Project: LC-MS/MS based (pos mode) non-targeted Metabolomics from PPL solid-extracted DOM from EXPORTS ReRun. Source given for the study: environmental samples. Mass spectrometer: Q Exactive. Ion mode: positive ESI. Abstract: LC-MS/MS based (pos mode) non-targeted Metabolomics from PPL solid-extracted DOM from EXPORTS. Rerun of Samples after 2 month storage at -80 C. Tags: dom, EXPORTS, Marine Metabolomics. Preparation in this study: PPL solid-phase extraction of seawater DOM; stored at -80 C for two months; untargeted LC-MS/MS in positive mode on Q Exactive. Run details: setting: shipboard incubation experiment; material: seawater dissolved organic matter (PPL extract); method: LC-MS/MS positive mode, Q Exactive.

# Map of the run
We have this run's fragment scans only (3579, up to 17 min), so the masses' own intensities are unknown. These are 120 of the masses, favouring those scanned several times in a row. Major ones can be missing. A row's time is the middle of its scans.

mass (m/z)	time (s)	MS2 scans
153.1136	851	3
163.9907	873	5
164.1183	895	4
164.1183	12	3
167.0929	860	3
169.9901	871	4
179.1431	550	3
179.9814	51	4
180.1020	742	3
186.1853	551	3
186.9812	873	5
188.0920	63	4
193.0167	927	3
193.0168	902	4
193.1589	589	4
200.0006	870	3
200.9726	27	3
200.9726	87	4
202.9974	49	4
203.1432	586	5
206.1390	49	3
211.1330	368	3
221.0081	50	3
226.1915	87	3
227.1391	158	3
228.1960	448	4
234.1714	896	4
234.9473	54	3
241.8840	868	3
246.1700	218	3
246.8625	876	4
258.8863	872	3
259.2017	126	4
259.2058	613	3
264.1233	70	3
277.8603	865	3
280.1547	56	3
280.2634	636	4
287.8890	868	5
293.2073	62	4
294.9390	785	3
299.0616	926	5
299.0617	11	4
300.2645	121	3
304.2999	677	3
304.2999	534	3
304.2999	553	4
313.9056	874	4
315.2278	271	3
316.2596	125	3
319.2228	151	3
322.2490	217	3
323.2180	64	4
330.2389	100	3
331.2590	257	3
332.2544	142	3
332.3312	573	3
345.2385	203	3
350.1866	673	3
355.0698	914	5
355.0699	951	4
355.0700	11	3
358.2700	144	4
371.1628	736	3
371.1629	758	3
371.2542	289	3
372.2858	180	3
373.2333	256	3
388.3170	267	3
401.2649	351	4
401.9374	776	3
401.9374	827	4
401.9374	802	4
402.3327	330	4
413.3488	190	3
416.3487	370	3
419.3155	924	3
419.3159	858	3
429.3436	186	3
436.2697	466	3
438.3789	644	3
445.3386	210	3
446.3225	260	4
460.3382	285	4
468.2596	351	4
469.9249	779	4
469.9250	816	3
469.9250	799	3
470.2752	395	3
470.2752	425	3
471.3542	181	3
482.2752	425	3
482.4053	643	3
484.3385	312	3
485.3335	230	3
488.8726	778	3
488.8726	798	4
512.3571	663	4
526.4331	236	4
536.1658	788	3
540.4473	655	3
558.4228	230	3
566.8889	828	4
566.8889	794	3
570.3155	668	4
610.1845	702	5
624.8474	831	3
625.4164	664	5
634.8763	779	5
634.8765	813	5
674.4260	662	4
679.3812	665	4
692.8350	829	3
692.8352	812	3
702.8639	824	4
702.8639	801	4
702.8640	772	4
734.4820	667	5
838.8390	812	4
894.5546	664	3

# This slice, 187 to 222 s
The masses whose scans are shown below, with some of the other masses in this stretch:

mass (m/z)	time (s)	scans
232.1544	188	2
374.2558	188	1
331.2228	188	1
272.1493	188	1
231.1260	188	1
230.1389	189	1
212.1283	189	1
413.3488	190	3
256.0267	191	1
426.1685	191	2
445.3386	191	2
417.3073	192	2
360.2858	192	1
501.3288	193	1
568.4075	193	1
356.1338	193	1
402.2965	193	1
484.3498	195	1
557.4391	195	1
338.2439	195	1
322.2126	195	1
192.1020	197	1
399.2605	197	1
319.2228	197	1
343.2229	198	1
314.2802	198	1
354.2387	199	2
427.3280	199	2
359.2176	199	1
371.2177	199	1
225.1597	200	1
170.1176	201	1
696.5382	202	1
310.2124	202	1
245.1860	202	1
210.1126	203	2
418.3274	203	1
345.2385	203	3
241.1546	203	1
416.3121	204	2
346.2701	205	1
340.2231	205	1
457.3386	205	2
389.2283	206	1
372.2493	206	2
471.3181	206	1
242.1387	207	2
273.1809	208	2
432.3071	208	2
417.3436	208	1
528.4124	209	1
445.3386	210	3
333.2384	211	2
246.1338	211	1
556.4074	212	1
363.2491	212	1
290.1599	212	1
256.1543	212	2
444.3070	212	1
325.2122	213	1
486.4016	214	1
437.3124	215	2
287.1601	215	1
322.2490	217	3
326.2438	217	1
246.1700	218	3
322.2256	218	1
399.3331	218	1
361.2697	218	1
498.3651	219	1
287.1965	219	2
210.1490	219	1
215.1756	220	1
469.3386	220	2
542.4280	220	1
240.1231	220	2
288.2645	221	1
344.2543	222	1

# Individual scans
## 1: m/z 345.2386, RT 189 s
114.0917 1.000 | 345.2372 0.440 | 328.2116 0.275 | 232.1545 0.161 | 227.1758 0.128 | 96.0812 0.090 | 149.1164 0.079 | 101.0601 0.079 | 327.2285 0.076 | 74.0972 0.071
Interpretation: C17H33N2O5+; most likely C17H32N2O5 as [M+H]+. No structure assigned. Confidence 0.98. Class: Fatty Acyls.
Peaks:
345.2372 C17H33N2O5+ (precursor)
327.2285 C17H31N2O4+
232.1545 C11H22NO4+
227.1758 C12H23N2O2+
114.0917 C6H12NO+
101.0601 C5H9O2+
96.0812 C6H10N+
74.0972 C4H12N+

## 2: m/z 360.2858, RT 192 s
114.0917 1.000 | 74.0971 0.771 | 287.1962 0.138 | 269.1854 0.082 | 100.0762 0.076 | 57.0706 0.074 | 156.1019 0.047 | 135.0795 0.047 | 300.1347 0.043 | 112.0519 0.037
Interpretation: C18H38N3O4+; most likely C18H34N2O4 as [M+NH4]+. No structure assigned. This scan alone may not settle the call. Confidence 0.82.
Peaks:
156.1019 C8H14NO2+
114.0917 C6H12NO+
100.0762 C5H10NO+
74.0971 C4H12N+
57.0706 C4H9+

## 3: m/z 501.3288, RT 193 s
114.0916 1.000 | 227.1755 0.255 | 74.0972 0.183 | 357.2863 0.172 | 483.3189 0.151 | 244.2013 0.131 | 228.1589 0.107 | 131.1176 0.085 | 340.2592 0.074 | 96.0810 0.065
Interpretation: C24H45N4O7+; most likely C24H44N4O7 as [M+H]+. No structure assigned. This scan alone may not settle the call. Confidence 0.77.
Peaks:
483.3189 C24H43N4O6+
357.2863 C18H37N4O3+
227.1755 C12H23N2O2+
131.1176 C6H15N2O+
114.0916 C6H12NO+
96.0810 C6H10N+
74.0972 C4H12N+

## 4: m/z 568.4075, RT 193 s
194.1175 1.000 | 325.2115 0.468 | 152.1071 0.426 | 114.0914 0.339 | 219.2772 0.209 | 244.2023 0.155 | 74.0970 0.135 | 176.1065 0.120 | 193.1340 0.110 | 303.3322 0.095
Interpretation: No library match. No confident formula. Fragments with one fitting formula: 152.1071 C9H14NO+, 114.0914 C6H12NO+, 74.0970 C4H12N+.

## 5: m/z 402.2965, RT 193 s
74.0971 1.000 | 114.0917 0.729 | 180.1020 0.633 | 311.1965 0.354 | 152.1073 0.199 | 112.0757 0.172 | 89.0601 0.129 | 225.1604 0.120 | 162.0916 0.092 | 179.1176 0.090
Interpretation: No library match. Ranked ion formulas (unconfirmed): C20H40N3O5+, score 0.15. Fragments with one fitting formula: 152.1073 C9H14NO+, 114.0917 C6H12NO+, 112.0757 C6H10NO+, 89.0601 C4H9O2+, 74.0971 C4H12N+.

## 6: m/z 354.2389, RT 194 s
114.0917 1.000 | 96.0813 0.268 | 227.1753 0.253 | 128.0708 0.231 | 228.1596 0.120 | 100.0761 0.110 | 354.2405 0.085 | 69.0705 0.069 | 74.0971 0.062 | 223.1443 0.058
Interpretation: Composition C18H32N3O4+; not identified further. Confidence 0.95.
Peaks:
354.2405 C18H32N3O4+ (precursor)
228.1596 C12H22NO3+
227.1753 C12H23N2O2+
223.1443 C12H19N2O2+
128.0708 C6H10NO2+
114.0917 C6H12NO+
100.0761 C5H10NO+
96.0813 C6H10N+
74.0971 C4H12N+
69.0705 C5H9+

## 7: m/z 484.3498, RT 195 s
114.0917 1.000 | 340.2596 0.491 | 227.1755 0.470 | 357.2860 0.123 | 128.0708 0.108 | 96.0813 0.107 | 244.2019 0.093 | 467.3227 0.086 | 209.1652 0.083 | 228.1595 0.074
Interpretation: Composition C24H46N5O5+; not identified further. Confidence 0.93.
Peaks:
467.3227 C24H43N4O5+
357.2860 C18H37N4O3+
340.2596 C18H34N3O3+
244.2019 C12H26N3O2+
228.1595 C12H22NO3+
227.1755 C12H23N2O2+
209.1652 C12H21N2O+
128.0708 C6H10NO2+
114.0917 C6H12NO+
96.0813 C6H10N+

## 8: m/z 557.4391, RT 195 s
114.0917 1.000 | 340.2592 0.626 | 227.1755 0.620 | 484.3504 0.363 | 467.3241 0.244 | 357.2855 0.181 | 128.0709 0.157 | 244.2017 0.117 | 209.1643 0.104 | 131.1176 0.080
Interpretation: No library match. No confident formula. Fragments with one fitting formula: 128.0709 C6H10NO2+, 114.0917 C6H12NO+.

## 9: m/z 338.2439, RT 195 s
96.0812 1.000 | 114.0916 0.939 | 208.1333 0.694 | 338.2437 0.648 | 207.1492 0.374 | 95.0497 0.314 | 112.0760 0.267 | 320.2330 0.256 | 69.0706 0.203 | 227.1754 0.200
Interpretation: Composition C18H32N3O3+; not identified further. Confidence 1.00.
Peaks:
338.2437 C18H32N3O3+ (precursor)
227.1754 C12H23N2O2+
208.1333 C12H18NO2+
207.1492 C12H19N2O+
114.0916 C6H12NO+
112.0760 C6H10NO+
96.0812 C6H10N+
95.0497 C6H7O+
69.0706 C5H9+

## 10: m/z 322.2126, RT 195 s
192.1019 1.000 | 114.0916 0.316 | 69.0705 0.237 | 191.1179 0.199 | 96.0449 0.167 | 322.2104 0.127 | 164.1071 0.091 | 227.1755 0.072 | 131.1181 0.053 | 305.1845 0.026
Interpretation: Composition C17H28N3O3+; not identified further. Confidence 0.98.
Peaks:
322.2104 C17H28N3O3+ (precursor)
227.1755 C12H23N2O2+
192.1019 C11H14NO2+
191.1179 C11H15N2O+
164.1071 C10H14NO+
131.1181 C6H15N2O+
114.0916 C6H12NO+
96.0449 C5H6NO+
69.0705 C5H9+

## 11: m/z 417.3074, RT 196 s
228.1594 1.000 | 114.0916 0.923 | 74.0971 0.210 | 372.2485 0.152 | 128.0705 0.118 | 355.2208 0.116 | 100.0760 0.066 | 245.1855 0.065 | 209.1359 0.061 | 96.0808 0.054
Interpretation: Tentative composition C20H41N4O5+. This ion alone may not settle the call. Confidence 0.75.
Peaks:
228.1594 C12H22NO3+
128.0705 C6H10NO2+
114.0916 C6H12NO+
100.0760 C5H10NO+
96.0808 C6H10N+
74.0971 C4H12N+

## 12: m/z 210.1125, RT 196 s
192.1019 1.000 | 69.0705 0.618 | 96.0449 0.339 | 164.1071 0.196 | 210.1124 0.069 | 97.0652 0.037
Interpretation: C11H16NO3+; most likely C11H15NO3 as [M+H]+. No structure assigned. Confidence 0.87.
Structure candidates for C11H15NO3 [M+H]+, most likely first:
0.09 6-(2-oxo-1-pyridinyl)hexanoic acid, O=C(O)CCCCCn1ccccc1=O
0.05 6-(2-methylidene-5-oxopyrrol-1-yl)hexanoic acid, C=C1C=CC(=O)N1CCCCCC(=O)O
0.86 not listed
Peaks:
210.1124 C11H16NO3+ (precursor)
192.1019 C11H14NO2+
164.1071 C10H14NO+
96.0449 C5H6NO+
69.0705 C5H9+

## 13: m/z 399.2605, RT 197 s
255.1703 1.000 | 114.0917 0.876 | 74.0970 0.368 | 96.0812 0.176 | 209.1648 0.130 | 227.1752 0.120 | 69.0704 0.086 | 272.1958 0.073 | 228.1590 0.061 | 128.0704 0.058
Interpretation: Composition C19H35N4O5+; not identified further. Confidence 0.93.
Peaks:
255.1703 C13H23N2O3+
227.1752 C12H23N2O2+
209.1648 C12H21N2O+
128.0704 C6H10NO2+
114.0917 C6H12NO+
96.0812 C6H10N+
74.0970 C4H12N+
69.0704 C5H9+

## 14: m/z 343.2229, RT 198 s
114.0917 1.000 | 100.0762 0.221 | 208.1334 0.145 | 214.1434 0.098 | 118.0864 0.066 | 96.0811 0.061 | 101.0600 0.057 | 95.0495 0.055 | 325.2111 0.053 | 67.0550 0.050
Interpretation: C17H31N2O5+; most likely C17H30N2O5 as [M+H]+. No structure assigned. Confidence 0.97. Class: Fatty Acyls.
Peaks:
214.1434 C11H20NO3+
208.1334 C12H18NO2+
118.0864 C5H12NO2+
114.0917 C6H12NO+
101.0600 C5H9O2+
100.0762 C5H10NO+
96.0811 C6H10N+
95.0495 C6H7O+
67.0550 C5H7+

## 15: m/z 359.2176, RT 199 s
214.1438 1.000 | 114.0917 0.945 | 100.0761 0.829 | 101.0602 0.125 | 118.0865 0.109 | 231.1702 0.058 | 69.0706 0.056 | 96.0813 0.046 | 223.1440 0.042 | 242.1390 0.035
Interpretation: C17H31N2O6+; most likely C17H30N2O6 as [M+H]+. No structure assigned. Confidence 1.00. Class: Carboxylic acids and derivatives.
Structure candidates for C17H30N2O6 [M+H]+, most likely first:
0.17 O=C(O)CCCCNC(=O)CCCCCNC(=O)CCCCC(=O)O (in silico)
0.83 not listed
Peaks:
231.1702 C11H23N2O3+
223.1440 C12H19N2O2+
214.1438 C11H20NO3+
118.0865 C5H12NO2+
114.0917 C6H12NO+
101.0602 C5H9O2+
100.0761 C5H10NO+
96.0813 C6H10N+
69.0706 C5H9+

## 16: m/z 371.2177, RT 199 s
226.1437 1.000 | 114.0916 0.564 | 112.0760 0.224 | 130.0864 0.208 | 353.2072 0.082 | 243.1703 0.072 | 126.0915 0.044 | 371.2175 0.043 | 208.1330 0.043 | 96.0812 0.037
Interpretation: Composition C18H31N2O6+; not identified further. Confidence 0.99.
Peaks:
371.2175 C18H31N2O6+ (precursor)
353.2072 C18H29N2O5+
243.1703 C12H23N2O3+
226.1437 C12H20NO3+
208.1330 C12H18NO2+
130.0864 C6H12NO2+
126.0915 C7H12NO+
114.0916 C6H12NO+
112.0760 C6H10NO+

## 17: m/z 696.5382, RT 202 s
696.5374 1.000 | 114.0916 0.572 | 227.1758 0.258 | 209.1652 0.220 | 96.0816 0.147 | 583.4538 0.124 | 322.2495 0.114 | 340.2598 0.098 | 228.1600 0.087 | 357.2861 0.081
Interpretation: C36H70N7O6+; most likely C36H69N7O6 as [M+H]+. No structure assigned. Confidence 0.91.
Structure candidates, most likely first:
0.19 NCCCCCC(=O)NCCCCCC(=O)NCCCCCC(=O)NCCCCCC(=O)NCCCCCC(=O)NCCCCCC(N)=O as [M+H]+ (in silico)
0.03 O=C1CCCCCNC(=O)CCCCCNC(=O)CCCCCNC(=O)CCCCCNC(=O)CCCCCNC(=O)CCCCCN1 as [M+NH4]+
0.78 not listed
Peaks:
696.5374 C36H70N7O6+ (precursor)
357.2861 C18H37N4O3+
340.2598 C18H34N3O3+
322.2495 C18H32N3O2+
228.1600 C12H22NO3+
227.1758 C12H23N2O2+
209.1652 C12H21N2O+
114.0916 C6H12NO+
96.0816 C6H10N+

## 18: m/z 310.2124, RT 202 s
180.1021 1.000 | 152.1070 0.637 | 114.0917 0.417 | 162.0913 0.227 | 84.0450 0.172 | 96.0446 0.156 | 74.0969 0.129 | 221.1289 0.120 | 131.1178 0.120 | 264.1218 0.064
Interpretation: Composition C16H28N3O3+; not identified further. Confidence 0.99.
Peaks:
221.1289 C12H17N2O2+
180.1021 C10H14NO2+
162.0913 C10H12NO+
152.1070 C9H14NO+
131.1178 C6H15N2O+
114.0917 C6H12NO+
96.0446 C5H6NO+
84.0450 C4H6NO+
74.0969 C4H12N+

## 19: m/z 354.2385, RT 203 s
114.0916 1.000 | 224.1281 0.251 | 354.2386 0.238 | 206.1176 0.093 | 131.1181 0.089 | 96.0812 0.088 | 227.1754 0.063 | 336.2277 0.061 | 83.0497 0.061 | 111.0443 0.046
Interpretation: Composition C18H32N3O4+; not identified further. Confidence 0.99.
Peaks:
354.2386 C18H32N3O4+ (precursor)
227.1754 C12H23N2O2+
224.1281 C12H18NO3+
206.1176 C12H16NO2+
131.1181 C6H15N2O+
114.0916 C6H12NO+
111.0443 C6H7O2+
96.0812 C6H10N+
83.0497 C5H7O+

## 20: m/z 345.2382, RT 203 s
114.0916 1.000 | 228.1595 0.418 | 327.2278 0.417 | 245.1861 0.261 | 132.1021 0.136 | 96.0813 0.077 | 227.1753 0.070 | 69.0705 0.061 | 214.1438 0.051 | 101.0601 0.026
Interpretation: Composition C17H33N2O5+; not identified further. Confidence 1.00.
Peaks:
327.2278 C17H31N2O4+
245.1861 C12H25N2O3+
228.1595 C12H22NO3+
227.1753 C12H23N2O2+
214.1438 C11H20NO3+
132.1021 C6H14NO2+
114.0916 C6H12NO+
96.0813 C6H10N+
69.0705 C5H9+

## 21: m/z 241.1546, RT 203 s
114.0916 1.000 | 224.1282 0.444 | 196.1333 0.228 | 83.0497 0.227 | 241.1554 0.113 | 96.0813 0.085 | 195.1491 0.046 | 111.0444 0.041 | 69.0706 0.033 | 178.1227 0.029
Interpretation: Composition C12H21N2O3+; not identified further. Confidence 1.00.
Structure candidates for C12H20N2O3 [M+H]+, most likely first:
0.13 O=C1CCCCC(=O)NC(=O)CCCCCN1 (in silico)
0.87 not listed
Peaks:
241.1554 C12H21N2O3+ (precursor)
224.1282 C12H18NO3+
196.1333 C11H18NO2+
195.1491 C11H19N2O+
114.0916 C6H12NO+
111.0444 C6H7O2+
96.0813 C6H10N+
83.0497 C5H7O+

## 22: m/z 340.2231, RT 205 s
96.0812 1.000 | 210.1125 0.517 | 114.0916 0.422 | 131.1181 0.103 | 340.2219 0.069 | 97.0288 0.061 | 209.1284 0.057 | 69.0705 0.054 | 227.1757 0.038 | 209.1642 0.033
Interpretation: Composition C17H30N3O4+; not identified further. Confidence 0.96.
Peaks:
340.2219 C17H30N3O4+ (precursor)
210.1125 C11H16NO3+
209.1284 C11H17N2O2+
131.1181 C6H15N2O+
114.0916 C6H12NO+
97.0288 C5H5O2+
96.0812 C6H10N+
69.0705 C5H9+

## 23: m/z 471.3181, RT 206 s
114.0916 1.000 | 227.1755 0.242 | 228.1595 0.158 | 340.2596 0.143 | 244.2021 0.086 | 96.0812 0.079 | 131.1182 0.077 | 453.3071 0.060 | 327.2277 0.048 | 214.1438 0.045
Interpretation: C23H43N4O6+; most likely C23H42N4O6 as [M+H]+. No structure assigned. Confidence 0.90. Class: Fatty Acyls.
Structure candidates for C23H42N4O6 [M+H]+, most likely first:
0.10 NC(=O)CCCCCNC(=O)CCCCCNC(=O)CCCCCNC(=O)CCCC(=O)O (in silico)
0.90 not listed
Peaks:
453.3071 C23H41N4O5+
340.2596 C18H34N3O3+
244.2021 C12H26N3O2+
228.1595 C12H22NO3+
227.1755 C12H23N2O2+
214.1438 C11H20NO3+
131.1182 C6H15N2O+
114.0916 C6H12NO+
96.0812 C6H10N+

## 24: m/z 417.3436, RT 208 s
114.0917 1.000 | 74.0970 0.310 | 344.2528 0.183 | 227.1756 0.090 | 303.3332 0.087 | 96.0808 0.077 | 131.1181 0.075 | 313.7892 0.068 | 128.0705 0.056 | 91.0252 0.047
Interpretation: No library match. No confident formula. Fragments with one fitting formula: 131.1181 C6H15N2O+, 128.0705 C6H10NO2+, 114.0917 C6H12NO+, 96.0808 C6H10N+, 74.0970 C4H12N+.

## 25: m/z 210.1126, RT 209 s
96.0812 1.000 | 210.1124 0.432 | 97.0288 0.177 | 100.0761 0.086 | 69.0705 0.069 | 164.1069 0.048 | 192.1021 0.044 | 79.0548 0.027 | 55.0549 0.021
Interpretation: Composition C11H16NO3+; not identified further. Confidence 0.99.
Peaks:
210.1124 C11H16NO3+ (precursor)
192.1021 C11H14NO2+
164.1069 C10H14NO+
100.0761 C5H10NO+
97.0288 C5H5O2+
96.0812 C6H10N+
69.0705 C5H9+

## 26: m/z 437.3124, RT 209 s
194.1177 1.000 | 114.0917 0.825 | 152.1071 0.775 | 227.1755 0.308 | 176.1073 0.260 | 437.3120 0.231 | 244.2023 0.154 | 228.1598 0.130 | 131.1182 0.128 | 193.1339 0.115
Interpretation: Tentative composition C23H41N4O4+. Confidence 0.87.
Peaks:
437.3120 C23H41N4O4+ (precursor)
244.2023 C12H26N3O2+
228.1598 C12H22NO3+
227.1755 C12H23N2O2+
194.1177 C11H16NO2+
193.1339 C11H17N2O+
176.1073 C11H14NO+
152.1071 C9H14NO+
131.1182 C6H15N2O+
114.0917 C6H12NO+

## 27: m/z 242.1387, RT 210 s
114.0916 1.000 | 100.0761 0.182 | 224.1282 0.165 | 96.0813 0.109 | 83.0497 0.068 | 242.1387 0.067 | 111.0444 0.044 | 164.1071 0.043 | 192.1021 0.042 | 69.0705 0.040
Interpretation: Composition C12H20NO4+; not identified further. Confidence 1.00. Class: Fatty Acyls.
Peaks:
242.1387 C12H20NO4+ (precursor)
224.1282 C12H18NO3+
192.1021 C11H14NO2+
164.1071 C10H14NO+
114.0916 C6H12NO+
111.0444 C6H7O2+
100.0761 C5H10NO+
96.0813 C6H10N+
83.0497 C5H7O+
69.0705 C5H9+

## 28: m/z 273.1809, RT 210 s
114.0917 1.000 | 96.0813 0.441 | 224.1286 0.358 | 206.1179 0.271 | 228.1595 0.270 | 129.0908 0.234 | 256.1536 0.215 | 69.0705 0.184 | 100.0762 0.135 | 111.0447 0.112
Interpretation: C13H25N2O4+; most likely C13H24N2O4 as [M+H]+. No structure assigned. Confidence 0.95. Class: Fatty Acyls.
Structure candidates for C13H24N2O4 [M+H]+, most likely first:
0.19 COC(=O)CCCCCNC(=O)CCCCC(N)=O (in silico)
0.81 not listed
Peaks:
228.1595 C12H22NO3+
224.1286 C12H18NO3+
206.1179 C12H16NO2+
129.0908 C7H13O2+
114.0917 C6H12NO+
111.0447 C6H7O2+
100.0762 C5H10NO+
96.0813 C6H10N+
69.0705 C5H9+

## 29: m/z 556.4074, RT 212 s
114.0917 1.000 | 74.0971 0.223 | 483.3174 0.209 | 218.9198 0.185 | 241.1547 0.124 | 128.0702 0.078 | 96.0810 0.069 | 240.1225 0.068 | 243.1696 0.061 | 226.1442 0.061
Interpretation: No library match. No confident formula. Fragments with one fitting formula: 114.0917 C6H12NO+, 96.0810 C6H10N+, 74.0971 C4H12N+.

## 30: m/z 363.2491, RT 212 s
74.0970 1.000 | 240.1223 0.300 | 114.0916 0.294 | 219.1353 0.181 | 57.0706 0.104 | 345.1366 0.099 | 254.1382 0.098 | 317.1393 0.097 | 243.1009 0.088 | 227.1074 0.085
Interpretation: Composition C17H35N2O6+; not identified further. This ion alone may not settle the call. Confidence 0.90.
Peaks:
219.1353 C9H19N2O4+
114.0916 C6H12NO+
74.0970 C4H12N+
57.0706 C4H9+

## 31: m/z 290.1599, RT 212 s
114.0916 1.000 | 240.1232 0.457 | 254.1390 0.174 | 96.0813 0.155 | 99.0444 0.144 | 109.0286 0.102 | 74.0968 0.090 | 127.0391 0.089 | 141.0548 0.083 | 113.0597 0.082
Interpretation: Composition C13H24NO6+; not identified further. Confidence 1.00.
Peaks:
254.1390 C13H20NO4+
240.1232 C12H18NO4+
141.0548 C7H9O3+
127.0391 C6H7O3+
114.0916 C6H12NO+
113.0597 C6H9O2+
109.0286 C6H5O2+
99.0444 C5H7O2+
96.0813 C6H10N+
74.0968 C4H12N+

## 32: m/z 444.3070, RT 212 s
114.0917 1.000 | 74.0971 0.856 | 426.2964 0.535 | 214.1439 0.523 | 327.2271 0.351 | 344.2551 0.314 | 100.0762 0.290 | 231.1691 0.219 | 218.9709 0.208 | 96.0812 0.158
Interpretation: Composition C22H42N3O6+; not identified further. Confidence 0.96.
Peaks:
426.2964 C22H40N3O5+
344.2551 C17H34N3O4+
214.1439 C11H20NO3+
114.0917 C6H12NO+
100.0762 C5H10NO+
96.0812 C6H10N+
74.0971 C4H12N+

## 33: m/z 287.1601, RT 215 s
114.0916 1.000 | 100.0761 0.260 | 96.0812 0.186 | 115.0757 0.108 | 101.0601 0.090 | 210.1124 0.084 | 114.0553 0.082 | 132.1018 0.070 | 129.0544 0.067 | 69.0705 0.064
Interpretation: Tentative composition C13H23N2O5+. Confidence 0.55.
Peaks:
210.1124 C11H16NO3+
132.1018 C6H14NO2+
129.0544 C6H9O3+
115.0757 C6H11O2+
114.0916 C6H12NO+
114.0553 C5H8NO2+
101.0601 C5H9O2+
100.0761 C5H10NO+
96.0812 C6H10N+
69.0705 C5H9+

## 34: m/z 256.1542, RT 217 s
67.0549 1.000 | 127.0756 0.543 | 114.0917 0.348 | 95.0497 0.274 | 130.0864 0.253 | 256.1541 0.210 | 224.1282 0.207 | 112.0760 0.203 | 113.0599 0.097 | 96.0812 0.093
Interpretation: Comes out with scan 28, and together they fit one molecule, C13H24N2O4, as [M+H]+ there and [M+H-NH3]+ here. The ion is then C13H22NO4+.
Peaks:
256.1541 C13H22NO4+ (precursor)
224.1282 C12H18NO3+
130.0864 C6H12NO2+
127.0756 C7H11O2+
114.0917 C6H12NO+
113.0599 C6H9O2+
112.0760 C6H10NO+
96.0812 C6H10N+
95.0497 C6H7O+
67.0549 C5H7+

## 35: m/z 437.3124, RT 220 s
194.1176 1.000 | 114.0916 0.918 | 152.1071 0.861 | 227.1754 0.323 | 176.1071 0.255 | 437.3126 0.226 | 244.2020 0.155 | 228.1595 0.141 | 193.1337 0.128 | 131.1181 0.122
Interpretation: Tentative composition C23H41N4O4+. Confidence 0.87.
Peaks:
437.3126 C23H41N4O4+ (precursor)
244.2020 C12H26N3O2+
228.1595 C12H22NO3+
227.1754 C12H23N2O2+
194.1176 C11H16NO2+
193.1337 C11H17N2O+
176.1071 C11H14NO+
152.1071 C9H14NO+
131.1181 C6H15N2O+
114.0916 C6H12NO+

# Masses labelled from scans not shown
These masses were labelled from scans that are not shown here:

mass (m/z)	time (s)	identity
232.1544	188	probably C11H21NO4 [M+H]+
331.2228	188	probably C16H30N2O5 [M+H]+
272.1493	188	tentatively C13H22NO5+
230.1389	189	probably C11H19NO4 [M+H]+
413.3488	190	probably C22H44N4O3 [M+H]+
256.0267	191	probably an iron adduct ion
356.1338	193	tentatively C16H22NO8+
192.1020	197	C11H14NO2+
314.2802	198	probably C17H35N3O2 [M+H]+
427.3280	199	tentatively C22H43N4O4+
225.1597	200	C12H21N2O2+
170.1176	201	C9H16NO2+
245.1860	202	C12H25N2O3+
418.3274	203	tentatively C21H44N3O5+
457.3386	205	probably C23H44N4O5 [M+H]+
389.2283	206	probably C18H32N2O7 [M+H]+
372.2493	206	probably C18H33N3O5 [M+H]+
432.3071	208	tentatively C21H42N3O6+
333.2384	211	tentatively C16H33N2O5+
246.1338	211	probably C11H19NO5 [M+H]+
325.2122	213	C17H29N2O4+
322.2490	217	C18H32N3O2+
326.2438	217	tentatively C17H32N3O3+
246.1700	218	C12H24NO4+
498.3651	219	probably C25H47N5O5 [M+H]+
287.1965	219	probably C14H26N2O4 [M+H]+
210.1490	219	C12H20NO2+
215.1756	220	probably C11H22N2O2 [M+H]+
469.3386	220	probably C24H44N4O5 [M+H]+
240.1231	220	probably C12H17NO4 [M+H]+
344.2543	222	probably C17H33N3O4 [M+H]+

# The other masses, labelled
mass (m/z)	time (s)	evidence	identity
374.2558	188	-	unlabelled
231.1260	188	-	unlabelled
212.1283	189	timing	probably [M+H-H2O]+ of the molecule that gives 230.1389 (C11H19NO4)
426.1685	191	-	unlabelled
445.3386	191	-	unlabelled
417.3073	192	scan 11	tentatively C20H41N4O5+
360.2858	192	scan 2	probably C18H34N2O4 [M+NH4]+
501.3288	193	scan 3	probably C24H44N4O7 [M+H]+
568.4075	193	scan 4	unlabelled
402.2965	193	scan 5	unlabelled
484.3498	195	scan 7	C24H46N5O5+
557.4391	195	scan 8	unlabelled
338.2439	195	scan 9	C18H32N3O3+
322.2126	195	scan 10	C17H28N3O3+
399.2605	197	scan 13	C19H35N4O5+
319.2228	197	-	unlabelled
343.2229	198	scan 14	probably C17H30N2O5 [M+H]+
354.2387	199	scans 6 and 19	C18H32N3O4+
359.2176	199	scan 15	probably C17H30N2O6 [M+H]+
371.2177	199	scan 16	C18H31N2O6+
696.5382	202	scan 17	probably C36H69N7O6 [M+H]+
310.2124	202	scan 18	C16H28N3O3+
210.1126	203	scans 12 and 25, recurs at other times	probably C11H15NO3 [M+H]+ (perhaps background, or a peak's tail)
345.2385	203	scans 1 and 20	probably C17H32N2O5 [M+H]+
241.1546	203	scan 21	C12H21N2O3+
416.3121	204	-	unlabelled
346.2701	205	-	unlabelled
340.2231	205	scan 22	C17H30N3O4+
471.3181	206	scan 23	probably C23H42N4O6 [M+H]+
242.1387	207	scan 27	C12H20NO4+
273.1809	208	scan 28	probably C13H24N2O4 [M+H]+
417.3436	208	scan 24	unlabelled
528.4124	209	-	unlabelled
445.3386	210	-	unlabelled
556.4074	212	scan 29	unlabelled
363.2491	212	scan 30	probably C17H35N2O6+
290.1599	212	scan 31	C13H24NO6+
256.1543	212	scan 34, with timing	probably [M+H-NH3]+ of the molecule that gives 273.1809 (C13H24N2O4)
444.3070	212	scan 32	C22H42N3O6+
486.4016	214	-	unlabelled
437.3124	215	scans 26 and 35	tentatively C23H41N4O4+
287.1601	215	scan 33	tentatively C13H23N2O5+
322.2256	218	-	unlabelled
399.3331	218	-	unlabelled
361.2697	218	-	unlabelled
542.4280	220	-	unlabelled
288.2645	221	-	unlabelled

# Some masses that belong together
- At 189 s, 2 masses probably come from one molecule, C11H19NO4: 230.1389 [M+H]+ and 212.1283 [M+H-H2O]+.
- At 208 s, 2 masses probably come from one molecule, C13H24N2O4: 273.1809 [M+H]+ and 256.1543 [M+H-NH3]+.